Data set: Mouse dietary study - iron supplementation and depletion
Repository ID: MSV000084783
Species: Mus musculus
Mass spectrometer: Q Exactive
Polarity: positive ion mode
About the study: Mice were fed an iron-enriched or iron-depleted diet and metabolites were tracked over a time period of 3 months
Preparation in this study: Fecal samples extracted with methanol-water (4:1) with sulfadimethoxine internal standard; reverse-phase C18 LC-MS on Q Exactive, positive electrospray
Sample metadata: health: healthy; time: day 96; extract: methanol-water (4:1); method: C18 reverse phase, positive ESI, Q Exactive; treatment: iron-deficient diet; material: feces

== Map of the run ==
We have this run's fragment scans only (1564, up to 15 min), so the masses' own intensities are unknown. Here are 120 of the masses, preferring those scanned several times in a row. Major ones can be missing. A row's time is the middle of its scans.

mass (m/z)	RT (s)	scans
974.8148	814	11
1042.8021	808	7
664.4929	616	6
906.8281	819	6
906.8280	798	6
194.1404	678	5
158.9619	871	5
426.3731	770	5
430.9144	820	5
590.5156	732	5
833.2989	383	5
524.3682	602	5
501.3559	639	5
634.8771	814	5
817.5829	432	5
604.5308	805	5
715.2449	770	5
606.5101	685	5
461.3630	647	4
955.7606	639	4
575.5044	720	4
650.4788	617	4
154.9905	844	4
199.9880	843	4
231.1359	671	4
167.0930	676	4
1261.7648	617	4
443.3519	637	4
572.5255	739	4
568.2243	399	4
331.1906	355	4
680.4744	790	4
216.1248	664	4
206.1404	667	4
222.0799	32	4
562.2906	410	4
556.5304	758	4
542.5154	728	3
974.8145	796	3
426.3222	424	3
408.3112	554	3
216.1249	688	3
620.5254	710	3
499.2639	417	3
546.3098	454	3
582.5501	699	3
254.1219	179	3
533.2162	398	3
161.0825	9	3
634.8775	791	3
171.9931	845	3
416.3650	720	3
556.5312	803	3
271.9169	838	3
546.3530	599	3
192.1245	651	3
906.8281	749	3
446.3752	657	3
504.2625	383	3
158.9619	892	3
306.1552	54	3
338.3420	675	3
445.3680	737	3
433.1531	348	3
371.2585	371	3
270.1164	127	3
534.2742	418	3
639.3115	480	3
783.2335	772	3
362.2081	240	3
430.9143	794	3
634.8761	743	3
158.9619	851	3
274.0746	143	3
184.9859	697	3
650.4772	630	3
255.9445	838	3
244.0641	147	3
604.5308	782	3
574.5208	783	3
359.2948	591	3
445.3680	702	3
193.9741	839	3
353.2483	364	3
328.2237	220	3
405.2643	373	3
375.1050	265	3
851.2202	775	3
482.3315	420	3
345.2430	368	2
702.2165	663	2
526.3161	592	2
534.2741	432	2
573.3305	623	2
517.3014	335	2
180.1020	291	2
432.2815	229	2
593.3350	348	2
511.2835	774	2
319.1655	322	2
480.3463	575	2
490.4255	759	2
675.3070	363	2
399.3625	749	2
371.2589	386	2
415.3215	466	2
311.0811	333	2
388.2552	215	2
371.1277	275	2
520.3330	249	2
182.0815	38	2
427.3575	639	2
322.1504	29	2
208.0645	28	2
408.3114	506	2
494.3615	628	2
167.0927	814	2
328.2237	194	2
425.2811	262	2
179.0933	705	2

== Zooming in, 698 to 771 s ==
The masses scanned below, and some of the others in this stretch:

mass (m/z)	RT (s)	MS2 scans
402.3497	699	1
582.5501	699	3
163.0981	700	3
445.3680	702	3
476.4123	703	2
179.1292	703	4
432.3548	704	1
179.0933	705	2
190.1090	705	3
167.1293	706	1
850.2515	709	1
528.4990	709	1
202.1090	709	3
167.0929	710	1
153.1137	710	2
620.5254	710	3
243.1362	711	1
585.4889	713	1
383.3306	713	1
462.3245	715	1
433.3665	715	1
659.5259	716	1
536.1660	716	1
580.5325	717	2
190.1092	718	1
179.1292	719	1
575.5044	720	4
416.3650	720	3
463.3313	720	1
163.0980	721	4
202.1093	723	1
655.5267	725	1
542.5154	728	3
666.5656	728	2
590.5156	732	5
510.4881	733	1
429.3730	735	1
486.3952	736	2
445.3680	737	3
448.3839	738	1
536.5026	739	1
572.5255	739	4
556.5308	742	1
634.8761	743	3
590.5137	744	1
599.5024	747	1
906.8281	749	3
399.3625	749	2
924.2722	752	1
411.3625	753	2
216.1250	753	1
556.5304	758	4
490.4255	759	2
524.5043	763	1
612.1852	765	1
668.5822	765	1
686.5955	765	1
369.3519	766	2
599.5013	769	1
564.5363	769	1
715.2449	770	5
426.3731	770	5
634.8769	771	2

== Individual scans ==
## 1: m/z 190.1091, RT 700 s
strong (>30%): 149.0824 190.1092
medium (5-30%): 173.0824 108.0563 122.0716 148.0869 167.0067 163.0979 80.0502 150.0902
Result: Composition C9H12N5+; not identified further. (p = 0.99).
Peak formulas, by exact mass:
  m/z 80.0502 C5H6N+
  m/z 108.0563 C5H6N3+ (loss of C4H6N2)
  m/z 122.0716 C6H8N3+ (loss of C3H4N2)
  m/z 148.0869 C8H10N3+ (loss of CH2N2)
  m/z 149.0824 C7H9N4+ (loss of C2H3N)
  m/z 150.0902 C7H10N4+•
  m/z 163.0979 C8H11N4+ (loss of HCN)
  m/z 173.0824 C9H9N4+ (loss of NH3)
  m/z 190.1092 C9H12N5+ precursor

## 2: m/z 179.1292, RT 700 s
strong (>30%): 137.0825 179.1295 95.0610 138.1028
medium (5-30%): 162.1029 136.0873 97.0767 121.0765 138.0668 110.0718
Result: Composition C9H15N4+; not identified further. (p = 0.99).
Peak formulas, by exact mass:
  m/z 95.0610 C5H7N2+ (loss of C4H8N2)
  m/z 97.0767 C5H9N2+ (loss of C4H6N2)
  m/z 110.0718 C5H8N3+ (loss of C4H7N)
  m/z 121.0765 C7H9N2+ (loss of C2H6N2)
  m/z 136.0873 C7H10N3+ (loss of C2H5N)
  m/z 137.0825 C6H9N4+ (loss of C3H6)
  m/z 138.1028 C7H12N3+ (loss of C2H3N)
  m/z 162.1029 C9H12N3+ (loss of NH3)
  m/z 179.1295 C9H15N4+ precursor

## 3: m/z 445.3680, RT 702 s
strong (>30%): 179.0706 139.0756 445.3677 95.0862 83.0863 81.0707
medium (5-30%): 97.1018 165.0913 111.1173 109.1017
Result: Composition C29H49O3+; not identified further. (p = 0.97).
Peak formulas, by exact mass:
  m/z 81.0707 C6H9+
  m/z 83.0863 C6H11+
  m/z 95.0862 C7H11+
  m/z 97.1018 C7H13+
  m/z 109.1017 C8H13+
  m/z 111.1173 C8H15+
  m/z 139.0756 C8H11O2+
  m/z 165.0913 C10H13O2+
  m/z 179.0706 C10H11O3+
  m/z 445.3677 C29H49O3+ precursor

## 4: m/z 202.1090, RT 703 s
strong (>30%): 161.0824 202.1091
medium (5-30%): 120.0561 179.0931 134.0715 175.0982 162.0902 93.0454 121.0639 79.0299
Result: Composition C10H12N5+; not identified further. (p = 0.99).
Peak formulas, by exact mass:
  m/z 79.0299 C4H3N2+
  m/z 93.0454 C5H5N2+
  m/z 120.0561 C6H6N3+ (loss of C4H6N2)
  m/z 134.0715 C7H8N3+ (loss of C3H4N2)
  m/z 161.0824 C8H9N4+ (loss of C2H3N)
  m/z 175.0982 C9H11N4+ (loss of HCN)
  m/z 202.1091 C10H12N5+ precursor

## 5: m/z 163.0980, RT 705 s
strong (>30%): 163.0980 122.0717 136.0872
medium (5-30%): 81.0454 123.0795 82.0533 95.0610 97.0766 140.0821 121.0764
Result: Composition C8H11N4+; not identified further. (p = 1.00).
Peak formulas, by exact mass:
  m/z 81.0454 C4H5N2+ (loss of C4H6N2)
  m/z 95.0610 C5H7N2+ (loss of C3H4N2)
  m/z 97.0766 C5H9N2+ (loss of C3H2N2)
  m/z 121.0764 C7H9N2+ (loss of CH2N2)
  m/z 122.0717 C6H8N3+ (loss of C2H3N)
  m/z 123.0795 C6H9N3+•
  m/z 136.0872 C7H10N3+ (loss of HCN)
  m/z 163.0980 C8H11N4+ precursor

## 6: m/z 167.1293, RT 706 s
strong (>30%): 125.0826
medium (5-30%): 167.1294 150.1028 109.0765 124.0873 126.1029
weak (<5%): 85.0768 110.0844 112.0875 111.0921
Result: Likely formula C8H14N4 ([M+H]+, ion C8H15N4+). (p = 0.89).
Peak formulas, by exact mass:
  m/z 109.0765 C6H9N2+ (loss of C2H6N2)
  m/z 124.0873 C6H10N3+ (loss of C2H5N)
  m/z 125.0826 C5H9N4+ (loss of C3H6)
  m/z 126.1029 C6H12N3+ (loss of C2H3N)
  m/z 150.1028 C8H12N3+ (loss of NH3)
  m/z 167.1294 C8H15N4+ precursor

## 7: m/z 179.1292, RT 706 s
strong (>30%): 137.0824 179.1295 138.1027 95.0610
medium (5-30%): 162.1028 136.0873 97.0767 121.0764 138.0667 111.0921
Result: Composition C9H15N4+; not identified further. (p = 0.99).
Peak formulas, by exact mass:
  m/z 95.0610 C5H7N2+ (loss of C4H8N2)
  m/z 97.0767 C5H9N2+ (loss of C4H6N2)
  m/z 111.0921 C6H11N2+ (loss of C3H4N2)
  m/z 121.0764 C7H9N2+ (loss of C2H6N2)
  m/z 136.0873 C7H10N3+ (loss of C2H5N)
  m/z 137.0824 C6H9N4+ (loss of C3H6)
  m/z 138.1027 C7H12N3+ (loss of C2H3N)
  m/z 162.1028 C9H12N3+ (loss of NH3)
  m/z 179.1295 C9H15N4+ precursor

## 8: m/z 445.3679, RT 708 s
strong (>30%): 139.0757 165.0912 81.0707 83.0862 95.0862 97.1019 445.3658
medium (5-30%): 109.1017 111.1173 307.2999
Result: Composition C29H49O3+; not identified further. (p = 0.98).
Peak formulas, by exact mass:
  m/z 81.0707 C6H9+
  m/z 83.0862 C6H11+
  m/z 95.0862 C7H11+
  m/z 97.1019 C7H13+
  m/z 109.1017 C8H13+
  m/z 111.1173 C8H15+
  m/z 139.0757 C8H11O2+
  m/z 165.0912 C10H13O2+
  m/z 307.2999 C21H39O+
  m/z 445.3658 C29H49O3+ precursor

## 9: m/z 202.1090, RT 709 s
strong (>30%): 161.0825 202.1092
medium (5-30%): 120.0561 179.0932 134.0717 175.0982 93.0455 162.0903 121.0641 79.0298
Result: Composition C10H12N5+; not identified further. (p = 0.99).
Peak formulas, by exact mass:
  m/z 79.0298 C4H3N2+
  m/z 93.0455 C5H5N2+
  m/z 120.0561 C6H6N3+ (loss of C4H6N2)
  m/z 134.0717 C7H8N3+ (loss of C3H4N2)
  m/z 161.0825 C8H9N4+ (loss of C2H3N)
  m/z 175.0982 C9H11N4+ (loss of HCN)
  m/z 202.1092 C10H12N5+ precursor

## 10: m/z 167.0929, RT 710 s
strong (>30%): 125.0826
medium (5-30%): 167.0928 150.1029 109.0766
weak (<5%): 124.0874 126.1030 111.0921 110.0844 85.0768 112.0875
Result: Likely formula C7H10N4O ([M+H]+, ion C7H11N4O+). (p = 0.94). Class: Organonitrogen compounds.
Peak formulas, by exact mass:
  m/z 109.0766 C6H9N2+ (loss of CH2N2O)
  m/z 124.0874 C6H10N3+ (loss of HNCO)
  m/z 125.0826 C5H9N4+ (loss of C2H2O)
  m/z 167.0928 C7H11N4O+ precursor
Candidates for C7H10N4O [M+H]+, with the chance of each:
  CC(=O)Nc1nc(C)nc(C)n1 (in silico): 6%
  CC(=O)Nc1nnc(C)c(C)n1 (in silico): 5%
  N-[6-(methylamino)pyrimidin-4-yl]acetamide, CNc1cc(NC(C)=O)ncn1: 4%
  not listed: 85%

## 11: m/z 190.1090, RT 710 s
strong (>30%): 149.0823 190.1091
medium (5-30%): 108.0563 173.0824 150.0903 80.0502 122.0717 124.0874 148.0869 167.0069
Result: Composition C9H12N5+; not identified further. (p = 0.99).
Peak formulas, by exact mass:
  m/z 80.0502 C5H6N+
  m/z 108.0563 C5H6N3+ (loss of C4H6N2)
  m/z 122.0717 C6H8N3+ (loss of C3H4N2)
  m/z 124.0874 C6H10N3+ (loss of C3H2N2)
  m/z 148.0869 C8H10N3+ (loss of CH2N2)
  m/z 149.0823 C7H9N4+ (loss of C2H3N)
  m/z 150.0903 C7H10N4+•
  m/z 173.0824 C9H9N4+ (loss of NH3)
  m/z 190.1091 C9H12N5+ precursor

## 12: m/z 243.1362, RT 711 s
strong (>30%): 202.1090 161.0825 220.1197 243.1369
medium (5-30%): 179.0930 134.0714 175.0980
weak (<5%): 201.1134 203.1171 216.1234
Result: Composition C12H15N6+; not identified further. Another ion of the same compound would help confirm this. (p = 0.91).
Peak formulas, by exact mass:
  m/z 134.0714 C7H8N3+
  m/z 161.0825 C8H9N4+ (loss of C4H6N2)
  m/z 175.0980 C9H11N4+ (loss of C3H4N2)
  m/z 201.1134 C11H13N4+ (loss of CH2N2)
  m/z 202.1090 C10H12N5+ (loss of C2H3N)
  m/z 243.1369 C12H15N6+ precursor

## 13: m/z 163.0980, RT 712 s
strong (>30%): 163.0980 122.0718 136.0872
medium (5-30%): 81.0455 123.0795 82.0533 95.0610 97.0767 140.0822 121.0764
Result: Composition C8H11N4+; not identified further. (p = 1.00).
Peak formulas, by exact mass:
  m/z 81.0455 C4H5N2+ (loss of C4H6N2)
  m/z 95.0610 C5H7N2+ (loss of C3H4N2)
  m/z 97.0767 C5H9N2+ (loss of C3H2N2)
  m/z 121.0764 C7H9N2+ (loss of CH2N2)
  m/z 122.0718 C6H8N3+ (loss of C2H3N)
  m/z 123.0795 C6H9N3+•
  m/z 136.0872 C7H10N3+ (loss of HCN)
  m/z 163.0980 C8H11N4+ precursor

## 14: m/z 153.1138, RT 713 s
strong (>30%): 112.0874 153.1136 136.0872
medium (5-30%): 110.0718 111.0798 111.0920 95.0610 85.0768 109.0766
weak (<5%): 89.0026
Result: Composition C7H13N4+; not identified further. (p = 1.00).
Peak formulas, by exact mass:
  m/z 85.0768 C4H9N2+ (loss of C3H4N2)
  m/z 95.0610 C5H7N2+ (loss of C2H6N2)
  m/z 109.0766 C6H9N2+ (loss of CH4N2)
  m/z 110.0718 C5H8N3+ (loss of C2H5N)
  m/z 111.0920 C6H11N2+ (loss of CH2N2)
  m/z 112.0874 C5H10N3+ (loss of C2H3N)
  m/z 136.0872 C7H10N3+ (loss of NH3)
  m/z 153.1136 C7H13N4+ precursor

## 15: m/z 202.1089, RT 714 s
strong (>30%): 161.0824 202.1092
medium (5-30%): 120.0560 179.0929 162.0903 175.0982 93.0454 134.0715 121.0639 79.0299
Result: Composition C10H12N5+; not identified further. (p = 0.99).
Peak formulas, by exact mass:
  m/z 79.0299 C4H3N2+
  m/z 93.0454 C5H5N2+
  m/z 120.0560 C6H6N3+ (loss of C4H6N2)
  m/z 134.0715 C7H8N3+ (loss of C3H4N2)
  m/z 161.0824 C8H9N4+ (loss of C2H3N)
  m/z 175.0982 C9H11N4+ (loss of HCN)
  m/z 202.1092 C10H12N5+ precursor

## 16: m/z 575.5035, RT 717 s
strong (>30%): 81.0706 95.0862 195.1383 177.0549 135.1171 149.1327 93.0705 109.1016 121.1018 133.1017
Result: Ion formula probably C37H67O4+. (p = 0.57).
Peak formulas, by exact mass:
  m/z 81.0706 C6H9+
  m/z 93.0705 C7H9+
  m/z 95.0862 C7H11+
  m/z 109.1016 C8H13+
  m/z 121.1018 C9H13+
  m/z 133.1017 C10H13+
  m/z 135.1171 C10H15+
  m/z 149.1327 C11H17+
  m/z 177.0549 C10H9O3+
  m/z 195.1383 C12H19O2+
Candidates, with the chance of each:
  CCCCCCC(O)CC=CCCCCCCCC(=O)OC(CC=CCCCCCCCC(=O)OC)CCCCCC as [M+H-H2O]+: 4%
  Montecristin, CCCCCCCCCCCCC=CCCC=CCCC(O)C(O)CCCCCCCCCCC1=CC(C)OC1=O as [M+H]+: 4%
  bis[(E)-non-2-enyl] 10-hydroxynonadecanedioate, CCCCCCC=CCOC(=O)CCCCCCCCC(O)CCCCCCCCC(=O)OCC=CCCCCCC as [M+H-H2O]+: 4%
  not listed: 88%

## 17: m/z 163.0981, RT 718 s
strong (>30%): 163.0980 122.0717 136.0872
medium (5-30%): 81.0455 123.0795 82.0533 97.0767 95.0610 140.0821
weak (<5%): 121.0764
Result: Composition C8H11N4+; not identified further. (p = 1.00).
Peak formulas, by exact mass:
  m/z 81.0455 C4H5N2+ (loss of C4H6N2)
  m/z 95.0610 C5H7N2+ (loss of C3H4N2)
  m/z 97.0767 C5H9N2+ (loss of C3H2N2)
  m/z 121.0764 C7H9N2+ (loss of CH2N2)
  m/z 122.0717 C6H8N3+ (loss of C2H3N)
  m/z 123.0795 C6H9N3+•
  m/z 136.0872 C7H10N3+ (loss of HCN)
  m/z 163.0980 C8H11N4+ precursor

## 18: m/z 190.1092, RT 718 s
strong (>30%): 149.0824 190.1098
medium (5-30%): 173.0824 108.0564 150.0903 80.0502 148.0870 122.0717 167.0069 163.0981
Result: Composition C9H12N5+; not identified further. (p = 0.99).
Peak formulas, by exact mass:
  m/z 80.0502 C5H6N+
  m/z 108.0564 C5H6N3+ (loss of C4H6N2)
  m/z 122.0717 C6H8N3+ (loss of C3H4N2)
  m/z 148.0870 C8H10N3+ (loss of CH2N2)
  m/z 149.0824 C7H9N4+ (loss of C2H3N)
  m/z 150.0903 C7H10N4+•
  m/z 163.0981 C8H11N4+ (loss of HCN)
  m/z 173.0824 C9H9N4+ (loss of NH3)
  m/z 190.1098 C9H12N5+ precursor

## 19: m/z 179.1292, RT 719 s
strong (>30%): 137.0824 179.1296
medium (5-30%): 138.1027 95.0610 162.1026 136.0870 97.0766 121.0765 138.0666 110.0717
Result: Composition C9H15N4+; not identified further. (p = 0.99).
Peak formulas, by exact mass:
  m/z 95.0610 C5H7N2+ (loss of C4H8N2)
  m/z 97.0766 C5H9N2+ (loss of C4H6N2)
  m/z 110.0717 C5H8N3+ (loss of C4H7N)
  m/z 121.0765 C7H9N2+ (loss of C2H6N2)
  m/z 136.0870 C7H10N3+ (loss of C2H5N)
  m/z 137.0824 C6H9N4+ (loss of C3H6)
  m/z 138.1027 C7H12N3+ (loss of C2H3N)
  m/z 162.1026 C9H12N3+ (loss of NH3)
  m/z 179.1296 C9H15N4+ precursor

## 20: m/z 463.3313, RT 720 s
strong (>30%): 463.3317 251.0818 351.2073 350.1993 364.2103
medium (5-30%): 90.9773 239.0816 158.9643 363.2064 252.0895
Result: Tentatively 1,4-bis(octylamino)anthracene-9,10-dione, CCCCCCCCNc1ccc(NCCCCCCCC)c2c1C(=O)c1ccccc1C2=O or a related isomer (C30H42N2O2, [M+H]+). (p = 0.52). Class: Anthracenes.
Peak formulas, by exact mass:
  m/z 239.0816 C14H11N2O2+
  m/z 251.0818 C15H11N2O2+
  m/z 350.1993 C22H26N2O2+•
  m/z 351.2073 C22H27N2O2+
  m/z 363.2064 C23H27N2O2+
  m/z 463.3317 C30H43N2O2+ precursor
Candidates for C30H42N2O2 [M+H]+, with the chance of each:
  1,4-bis(octylamino)anthracene-9,10-dione, CCCCCCCCNc1ccc(NCCCCCCCC)c2c1C(=O)c1ccccc1C2=O: 26%
  1,4-bis(2-ethylhexylamino)anthracene-9,10-dione, CCCCC(CC)CNc1ccc(NCC(CC)CCCC)c2c1C(=O)c1ccccc1C2=O: 26%
  not listed: 48%

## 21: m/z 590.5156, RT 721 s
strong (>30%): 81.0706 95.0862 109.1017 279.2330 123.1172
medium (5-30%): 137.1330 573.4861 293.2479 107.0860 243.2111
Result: Likely formula C37H64O4 ([M+NH4]+, ion C37H68NO4+). (p = 0.81). Class: Fatty Acyls.
Peak formulas, by exact mass:
  m/z 81.0706 C6H9+
  m/z 95.0862 C7H11+
  m/z 107.0860 C8H11+
  m/z 109.1017 C8H13+
  m/z 123.1172 C9H15+
  m/z 137.1330 C10H17+
  m/z 243.2111 C18H27+
  m/z 279.2330 C18H31O2+
  m/z 293.2479 C19H33O2+
Candidates for C37H64O4 [M+NH4]+, with the chance of each:
  octadeca-9,12-dienoyloxymethyl octadeca-9,12-dienoate, CCCCCC=CCC=CCCCCCCCC(=O)OCOC(=O)CCCCCCCC=CCC=CCCCCC: 6%
  CCCCCC=CCC=CCCCCCCCC(=O)OC(C=CCC=CCCCCCC)CCCCCCC(=O)O: 4%
  not listed: 90%

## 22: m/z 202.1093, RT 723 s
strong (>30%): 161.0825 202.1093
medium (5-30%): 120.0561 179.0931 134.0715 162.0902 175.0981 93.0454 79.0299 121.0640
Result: Composition C10H12N5+; not identified further. (p = 0.99).
Peak formulas, by exact mass:
  m/z 79.0299 C4H3N2+
  m/z 93.0454 C5H5N2+
  m/z 120.0561 C6H6N3+ (loss of C4H6N2)
  m/z 134.0715 C7H8N3+ (loss of C3H4N2)
  m/z 161.0825 C8H9N4+ (loss of C2H3N)
  m/z 175.0981 C9H11N4+ (loss of HCN)
  m/z 202.1093 C10H12N5+ precursor

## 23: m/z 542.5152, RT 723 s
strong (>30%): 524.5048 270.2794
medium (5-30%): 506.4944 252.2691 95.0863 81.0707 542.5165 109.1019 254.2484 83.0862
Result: Likely formula C33H67NO4 ([M+H]+, ion C33H68NO4+). (p = 0.99). Class: Sphingolipids.
Peak formulas, by exact mass:
  m/z 81.0707 C6H9+
  m/z 83.0862 C6H11+
  m/z 95.0863 C7H11+
  m/z 109.1019 C8H13+
  m/z 252.2691 C17H34N+
  m/z 254.2484 C16H32NO+
  m/z 270.2794 C17H36NO+
  m/z 506.4944 C33H64NO2+ (loss of 2 H2O)
  m/z 524.5048 C33H66NO3+ (loss of H2O)
  m/z 542.5165 C33H68NO4+ precursor

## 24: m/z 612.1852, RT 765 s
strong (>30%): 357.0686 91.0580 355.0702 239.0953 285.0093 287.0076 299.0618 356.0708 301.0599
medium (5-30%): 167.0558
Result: Not annotated.

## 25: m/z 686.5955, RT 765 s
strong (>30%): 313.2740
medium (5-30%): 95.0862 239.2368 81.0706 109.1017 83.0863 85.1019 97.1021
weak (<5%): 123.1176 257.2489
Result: Likely formula C40H76O7 ([M+NH4]+, ion C40H80NO7+). (p = 0.82).
Peak formulas, by exact mass:
  m/z 81.0706 C6H9+
  m/z 83.0863 C6H11+
  m/z 85.1019 C6H13+
  m/z 95.0862 C7H11+
  m/z 97.1021 C7H13+
  m/z 109.1017 C8H13+
  m/z 123.1176 C9H15+
  m/z 239.2368 C16H31O+
  m/z 257.2489 C16H33O2+
  m/z 313.2740 C19H37O3+

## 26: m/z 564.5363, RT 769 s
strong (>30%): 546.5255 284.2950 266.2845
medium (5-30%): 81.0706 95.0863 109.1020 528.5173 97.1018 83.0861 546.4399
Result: A weak lead: Cer 36:2;O2, C36H69NO3, [M+H]+. (p = 0.63).
Peak formulas, by exact mass:
  m/z 81.0706 C6H9+
  m/z 83.0861 C6H11+
  m/z 95.0863 C7H11+
  m/z 97.1018 C7H13+
  m/z 109.1020 C8H13+
  m/z 266.2845 C18H36N+
  m/z 284.2950 C18H38NO+
  m/z 528.5173 C36H66NO+ (loss of 2 H2O)
  m/z 546.5255 C36H68NO2+ (loss of H2O)

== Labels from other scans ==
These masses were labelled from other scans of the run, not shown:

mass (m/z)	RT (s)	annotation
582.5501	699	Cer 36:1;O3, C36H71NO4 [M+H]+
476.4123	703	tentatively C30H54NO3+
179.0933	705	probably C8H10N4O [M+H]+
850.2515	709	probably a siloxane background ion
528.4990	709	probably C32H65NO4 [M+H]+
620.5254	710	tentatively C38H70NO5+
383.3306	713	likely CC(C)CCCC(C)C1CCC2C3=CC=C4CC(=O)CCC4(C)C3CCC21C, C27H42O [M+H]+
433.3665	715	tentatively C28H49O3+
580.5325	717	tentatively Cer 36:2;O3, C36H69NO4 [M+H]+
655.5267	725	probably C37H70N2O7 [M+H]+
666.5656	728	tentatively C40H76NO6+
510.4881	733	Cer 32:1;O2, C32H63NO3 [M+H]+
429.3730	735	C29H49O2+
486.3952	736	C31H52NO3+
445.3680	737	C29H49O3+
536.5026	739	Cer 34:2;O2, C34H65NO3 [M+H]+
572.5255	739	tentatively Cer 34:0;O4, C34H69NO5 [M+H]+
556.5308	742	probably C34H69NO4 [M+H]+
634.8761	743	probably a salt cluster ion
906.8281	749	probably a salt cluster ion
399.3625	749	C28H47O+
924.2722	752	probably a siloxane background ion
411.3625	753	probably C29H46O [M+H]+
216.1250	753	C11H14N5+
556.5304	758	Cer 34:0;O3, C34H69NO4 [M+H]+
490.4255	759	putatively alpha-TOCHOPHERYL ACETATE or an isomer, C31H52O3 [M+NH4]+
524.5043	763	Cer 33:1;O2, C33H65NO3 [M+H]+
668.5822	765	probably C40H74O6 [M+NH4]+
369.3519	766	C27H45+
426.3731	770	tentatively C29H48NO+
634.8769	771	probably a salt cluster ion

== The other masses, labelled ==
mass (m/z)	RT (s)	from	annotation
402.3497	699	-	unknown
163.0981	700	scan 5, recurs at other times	C8H11N4+ (perhaps background, or a peak's tail)
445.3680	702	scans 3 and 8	C29H49O3+
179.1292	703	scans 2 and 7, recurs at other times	C9H15N4+ (perhaps background, or a peak's tail)
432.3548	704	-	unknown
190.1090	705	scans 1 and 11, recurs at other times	C9H12N5+ (perhaps background, or a peak's tail)
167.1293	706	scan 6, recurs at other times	probably C8H14N4 [M+H]+ (perhaps background, or a peak's tail)
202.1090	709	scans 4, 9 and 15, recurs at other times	C10H12N5+ (perhaps background, or a peak's tail)
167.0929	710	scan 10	probably C7H10N4O [M+H]+
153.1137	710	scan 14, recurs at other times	C7H13N4+ (perhaps background, or a peak's tail)
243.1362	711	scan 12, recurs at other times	probably C12H15N6+ (perhaps background, or a peak's tail)
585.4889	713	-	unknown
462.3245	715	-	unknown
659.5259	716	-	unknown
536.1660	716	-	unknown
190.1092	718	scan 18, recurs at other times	C9H12N5+ (perhaps background, or a peak's tail)
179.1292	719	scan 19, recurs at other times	C9H15N4+ (perhaps background, or a peak's tail)
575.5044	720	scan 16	tentatively C37H67O4+
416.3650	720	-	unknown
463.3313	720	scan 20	tentatively 1,4-bis(octylamino)anthracene-9,10-dione or an isomer, C30H42N2O2 [M+H]+, usually a lab contaminant
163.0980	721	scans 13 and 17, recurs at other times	C8H11N4+ (perhaps background, or a peak's tail)
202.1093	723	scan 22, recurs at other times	C10H12N5+ (perhaps background, or a peak's tail)
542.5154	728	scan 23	probably C33H67NO4 [M+H]+
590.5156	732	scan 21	probably C37H64O4 [M+NH4]+
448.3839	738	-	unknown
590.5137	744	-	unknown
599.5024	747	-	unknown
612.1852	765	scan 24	unknown
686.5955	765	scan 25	probably C40H76O7 [M+NH4]+
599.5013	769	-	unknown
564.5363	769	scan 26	tentatively Cer 36:2;O2, C36H69NO3 [M+H]+
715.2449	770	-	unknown